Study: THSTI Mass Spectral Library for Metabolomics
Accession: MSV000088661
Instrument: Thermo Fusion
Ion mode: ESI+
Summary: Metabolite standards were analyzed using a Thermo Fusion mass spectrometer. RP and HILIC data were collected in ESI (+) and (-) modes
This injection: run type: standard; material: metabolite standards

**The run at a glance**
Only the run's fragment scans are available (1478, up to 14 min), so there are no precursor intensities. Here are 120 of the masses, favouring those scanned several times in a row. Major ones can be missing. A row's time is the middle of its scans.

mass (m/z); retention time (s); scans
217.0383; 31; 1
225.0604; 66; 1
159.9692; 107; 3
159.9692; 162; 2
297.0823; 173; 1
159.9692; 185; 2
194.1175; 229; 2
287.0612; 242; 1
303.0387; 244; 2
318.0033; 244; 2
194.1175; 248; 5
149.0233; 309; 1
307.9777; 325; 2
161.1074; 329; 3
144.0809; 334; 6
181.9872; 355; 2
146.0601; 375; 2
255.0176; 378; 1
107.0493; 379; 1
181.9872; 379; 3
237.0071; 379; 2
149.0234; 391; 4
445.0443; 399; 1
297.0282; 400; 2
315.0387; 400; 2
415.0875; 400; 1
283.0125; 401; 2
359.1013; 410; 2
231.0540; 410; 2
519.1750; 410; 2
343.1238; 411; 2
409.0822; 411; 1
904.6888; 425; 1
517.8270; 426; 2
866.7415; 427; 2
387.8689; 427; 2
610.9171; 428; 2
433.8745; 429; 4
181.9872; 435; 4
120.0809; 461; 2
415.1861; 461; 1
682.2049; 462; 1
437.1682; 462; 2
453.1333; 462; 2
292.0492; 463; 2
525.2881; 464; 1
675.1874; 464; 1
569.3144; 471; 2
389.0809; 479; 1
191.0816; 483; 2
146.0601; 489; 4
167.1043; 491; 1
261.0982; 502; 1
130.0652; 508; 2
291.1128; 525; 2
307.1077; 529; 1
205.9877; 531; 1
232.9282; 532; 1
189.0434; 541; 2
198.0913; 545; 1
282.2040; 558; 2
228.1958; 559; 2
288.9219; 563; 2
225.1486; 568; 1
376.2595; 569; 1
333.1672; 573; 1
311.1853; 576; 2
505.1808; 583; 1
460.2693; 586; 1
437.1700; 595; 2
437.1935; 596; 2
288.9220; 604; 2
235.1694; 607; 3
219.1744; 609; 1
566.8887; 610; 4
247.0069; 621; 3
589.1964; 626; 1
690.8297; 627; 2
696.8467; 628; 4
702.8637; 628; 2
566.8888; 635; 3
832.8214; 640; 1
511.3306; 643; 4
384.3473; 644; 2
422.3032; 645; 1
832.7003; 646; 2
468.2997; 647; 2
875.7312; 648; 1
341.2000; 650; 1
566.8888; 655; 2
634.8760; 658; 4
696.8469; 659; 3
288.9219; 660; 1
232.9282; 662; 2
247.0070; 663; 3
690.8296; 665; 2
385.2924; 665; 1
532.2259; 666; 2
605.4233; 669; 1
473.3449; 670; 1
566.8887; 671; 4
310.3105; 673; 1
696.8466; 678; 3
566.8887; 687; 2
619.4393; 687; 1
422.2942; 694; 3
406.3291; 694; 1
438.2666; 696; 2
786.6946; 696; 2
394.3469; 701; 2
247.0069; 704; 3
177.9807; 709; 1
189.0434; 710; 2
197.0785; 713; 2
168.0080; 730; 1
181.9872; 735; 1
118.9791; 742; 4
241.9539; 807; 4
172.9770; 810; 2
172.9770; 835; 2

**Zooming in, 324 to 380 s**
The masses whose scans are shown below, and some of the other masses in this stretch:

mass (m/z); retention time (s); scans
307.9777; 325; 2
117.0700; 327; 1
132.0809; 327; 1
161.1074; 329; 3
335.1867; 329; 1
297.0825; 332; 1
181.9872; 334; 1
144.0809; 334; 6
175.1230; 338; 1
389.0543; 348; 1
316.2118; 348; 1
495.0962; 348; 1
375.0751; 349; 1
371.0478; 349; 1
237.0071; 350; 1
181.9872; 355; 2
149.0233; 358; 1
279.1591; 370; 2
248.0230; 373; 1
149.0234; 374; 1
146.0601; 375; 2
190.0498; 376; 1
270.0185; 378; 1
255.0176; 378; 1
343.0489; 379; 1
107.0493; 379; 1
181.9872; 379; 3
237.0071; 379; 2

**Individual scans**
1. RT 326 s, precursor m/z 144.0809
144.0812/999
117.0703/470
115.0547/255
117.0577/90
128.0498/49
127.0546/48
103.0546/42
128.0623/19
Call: Ion formula C10H10N+; adduct and structure open. Class: Indoles and derivatives.
Fragment ions:
m/z 103.0546 C8H7+ loss of C2H3N
m/z 115.0547 C9H7+ loss of CH3N
m/z 117.0577 C8H7N+•
m/z 117.0703 C9H9+ loss of HCN
m/z 127.0546 C10H7+ loss of NH3
m/z 128.0498 C9H6N+ loss of CH4
m/z 144.0812 C10H10N+ precursor

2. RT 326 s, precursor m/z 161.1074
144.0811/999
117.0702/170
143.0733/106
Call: C10H13N2+; most likely C10H12N2 as [M+H]+. No structure assigned. Class: Indoles and derivatives.
Structure candidates for C10H12N2 [M+H]+, most likely first:
Tryptamine, NCCc1c[nH]c2ccccc12 0.20
not listed 0.80
Fragment ions:
m/z 117.0702 C9H9+ loss of CH4N2
m/z 143.0733 C10H9N+•
m/z 144.0811 C10H10N+ loss of NH3

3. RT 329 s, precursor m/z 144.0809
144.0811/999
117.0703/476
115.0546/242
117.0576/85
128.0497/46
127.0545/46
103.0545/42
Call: Ion formula C10H10N+; adduct and structure open. Class: Indoles and derivatives.
Fragment ions:
m/z 103.0545 C8H7+ loss of C2H3N
m/z 115.0546 C9H7+ loss of CH3N
m/z 117.0576 C8H7N+•
m/z 117.0703 C9H9+ loss of HCN
m/z 127.0545 C10H7+ loss of NH3
m/z 128.0497 C9H6N+ loss of CH4
m/z 144.0811 C10H10N+ precursor

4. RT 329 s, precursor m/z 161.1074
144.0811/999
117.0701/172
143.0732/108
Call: C10H13N2+; most likely C10H12N2 as [M+H]+. No structure assigned. Class: Indoles and derivatives.
Structure candidates for C10H12N2 [M+H]+, most likely first:
Tryptamine, NCCc1c[nH]c2ccccc12 0.20
not listed 0.80
Fragment ions:
m/z 117.0701 C9H9+ loss of CH4N2
m/z 143.0732 C10H9N+•
m/z 144.0811 C10H10N+ loss of NH3

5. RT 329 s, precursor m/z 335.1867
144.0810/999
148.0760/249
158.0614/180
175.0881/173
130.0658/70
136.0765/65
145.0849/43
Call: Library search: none. No formula scored well.

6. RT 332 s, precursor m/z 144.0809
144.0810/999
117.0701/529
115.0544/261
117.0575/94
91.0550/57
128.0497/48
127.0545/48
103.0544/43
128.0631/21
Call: Ion formula C10H10N+; adduct and structure open. Class: Indoles and derivatives.
Fragment ions:
m/z 91.0550 C7H7+ loss of C3H3N
m/z 103.0544 C8H7+ loss of C2H3N
m/z 115.0544 C9H7+ loss of CH3N
m/z 117.0575 C8H7N+•
m/z 117.0701 C9H9+ loss of HCN
m/z 127.0545 C10H7+ loss of NH3
m/z 128.0497 C9H6N+ loss of CH4
m/z 144.0810 C10H10N+ precursor

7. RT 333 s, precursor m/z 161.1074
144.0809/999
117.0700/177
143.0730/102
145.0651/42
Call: C10H13N2+; most likely C10H12N2 as [M+H]+. No structure assigned. Class: Indoles and derivatives.
Structure candidates for C10H12N2 [M+H]+, most likely first:
Tryptamine, NCCc1c[nH]c2ccccc12 0.20
not listed 0.80
Fragment ions:
m/z 117.0700 C9H9+ loss of CH4N2
m/z 143.0730 C10H9N+•
m/z 144.0809 C10H10N+ loss of NH3

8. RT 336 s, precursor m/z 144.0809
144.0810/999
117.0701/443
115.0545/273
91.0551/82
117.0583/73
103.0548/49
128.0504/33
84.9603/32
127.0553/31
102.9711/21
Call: Ion formula C10H10N+; adduct and structure open.
Fragment ions:
m/z 91.0551 C7H7+ loss of C3H3N
m/z 103.0548 C8H7+ loss of C2H3N
m/z 115.0545 C9H7+ loss of CH3N
m/z 117.0701 C9H9+ loss of HCN
m/z 127.0553 C10H7+ loss of NH3
m/z 128.0504 C9H6N+ loss of CH4
m/z 144.0810 C10H10N+ precursor

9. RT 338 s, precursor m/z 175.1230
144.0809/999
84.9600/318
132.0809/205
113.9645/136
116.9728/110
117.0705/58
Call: Ion formula probably C11H15N2+. This spectrum alone may not be enough to confirm it.
Structure candidates for C11H14N2 [M+H]+, most likely first:
N-Methyltryptamine, CNCCc1c[nH]c2ccccc12 0.52
not listed 0.48
Fragment ions:
m/z 117.0705 C9H9+ loss of C2H6N2
m/z 132.0809 C9H10N+ loss of C2H5N
m/z 144.0809 C10H10N+ loss of CH5N

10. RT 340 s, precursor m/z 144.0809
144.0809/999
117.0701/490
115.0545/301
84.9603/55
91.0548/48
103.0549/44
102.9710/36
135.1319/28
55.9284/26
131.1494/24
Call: Ion formula C10H10N+; adduct and structure open.
Fragment ions:
m/z 91.0548 C7H7+ loss of C3H3N
m/z 103.0549 C8H7+ loss of C2H3N
m/z 115.0545 C9H7+ loss of CH3N
m/z 117.0701 C9H9+ loss of HCN
m/z 144.0809 C10H10N+ precursor

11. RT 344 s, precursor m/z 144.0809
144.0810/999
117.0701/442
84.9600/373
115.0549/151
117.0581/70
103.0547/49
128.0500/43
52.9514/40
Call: Ion formula C10H10N+; adduct and structure open.
Fragment ions:
m/z 103.0547 C8H7+ loss of C2H3N
m/z 115.0549 C9H7+ loss of CH3N
m/z 117.0581 C8H7N+•
m/z 117.0701 C9H9+ loss of HCN
m/z 128.0500 C9H6N+ loss of CH4
m/z 144.0810 C10H10N+ precursor

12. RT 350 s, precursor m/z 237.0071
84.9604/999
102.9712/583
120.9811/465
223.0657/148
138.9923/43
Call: Reads as inorganic or metal-containing ion.

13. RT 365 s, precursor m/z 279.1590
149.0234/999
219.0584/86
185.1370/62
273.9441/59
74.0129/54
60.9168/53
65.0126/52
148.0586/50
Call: C16H23O4+; most likely C16H22O4 as [M+H]+. No structure assigned. Class: Benzene and substituted derivatives.
Fragment ions:
m/z 149.0234 C8H5O3+

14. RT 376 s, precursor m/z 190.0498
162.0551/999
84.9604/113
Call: C10H8NO3+; most likely C10H7NO3 as [M+H]+. No structure assigned.
Structure candidates for C10H7NO3 [M+H]+, most likely first:
Kynurenic acid, O=C(O)c1cc(=O)c2ccccc2[nH]1 0.49
(8-hydroxyquinolin-2-yl) formate, O=COc1ccc2cccc(O)c2n1 0.04
not listed 0.47
Fragment ions:
m/z 162.0551 C9H8NO2+ loss of CO

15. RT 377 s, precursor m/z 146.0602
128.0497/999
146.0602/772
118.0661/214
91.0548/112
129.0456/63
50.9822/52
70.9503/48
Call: Ion formula C9H8NO+; adduct and structure open. Class: Isoquinolines and derivatives.
Fragment ions:
m/z 91.0548 C7H7+ loss of C2HNO
m/z 118.0661 C8H8N+ loss of CO
m/z 128.0497 C9H6N+ loss of H2O
m/z 146.0602 C9H8NO+ precursor

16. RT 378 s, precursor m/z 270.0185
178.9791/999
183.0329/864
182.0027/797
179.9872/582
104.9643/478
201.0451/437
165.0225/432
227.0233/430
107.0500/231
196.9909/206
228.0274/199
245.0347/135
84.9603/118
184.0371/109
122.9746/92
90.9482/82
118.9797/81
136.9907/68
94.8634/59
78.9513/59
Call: Reads as calcium adduct ion (CaC7H15O6Cl+).

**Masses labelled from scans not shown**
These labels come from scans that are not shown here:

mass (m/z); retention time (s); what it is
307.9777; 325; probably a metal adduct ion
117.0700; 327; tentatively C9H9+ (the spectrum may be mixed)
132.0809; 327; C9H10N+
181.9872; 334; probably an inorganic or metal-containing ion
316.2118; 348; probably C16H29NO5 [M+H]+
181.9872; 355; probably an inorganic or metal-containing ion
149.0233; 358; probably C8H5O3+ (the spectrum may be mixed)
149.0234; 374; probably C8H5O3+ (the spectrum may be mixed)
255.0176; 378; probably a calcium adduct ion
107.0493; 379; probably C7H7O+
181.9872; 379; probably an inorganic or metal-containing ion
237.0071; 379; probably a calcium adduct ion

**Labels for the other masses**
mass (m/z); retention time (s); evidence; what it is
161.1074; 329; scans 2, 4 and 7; probably C10H12N2 [M+H]+
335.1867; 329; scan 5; unknown
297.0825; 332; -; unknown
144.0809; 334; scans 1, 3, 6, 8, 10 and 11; C10H10N+
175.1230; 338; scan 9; tentatively C11H15N2+
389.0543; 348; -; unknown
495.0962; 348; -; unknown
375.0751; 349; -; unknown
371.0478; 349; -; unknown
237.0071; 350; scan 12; probably an inorganic or metal-containing ion
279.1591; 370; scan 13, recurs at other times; probably C16H22O4 [M+H]+ (perhaps background, or a peak's tail)
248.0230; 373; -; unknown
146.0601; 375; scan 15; C9H8NO+
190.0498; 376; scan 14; probably C10H7NO3 [M+H]+
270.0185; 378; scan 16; probably a calcium adduct ion
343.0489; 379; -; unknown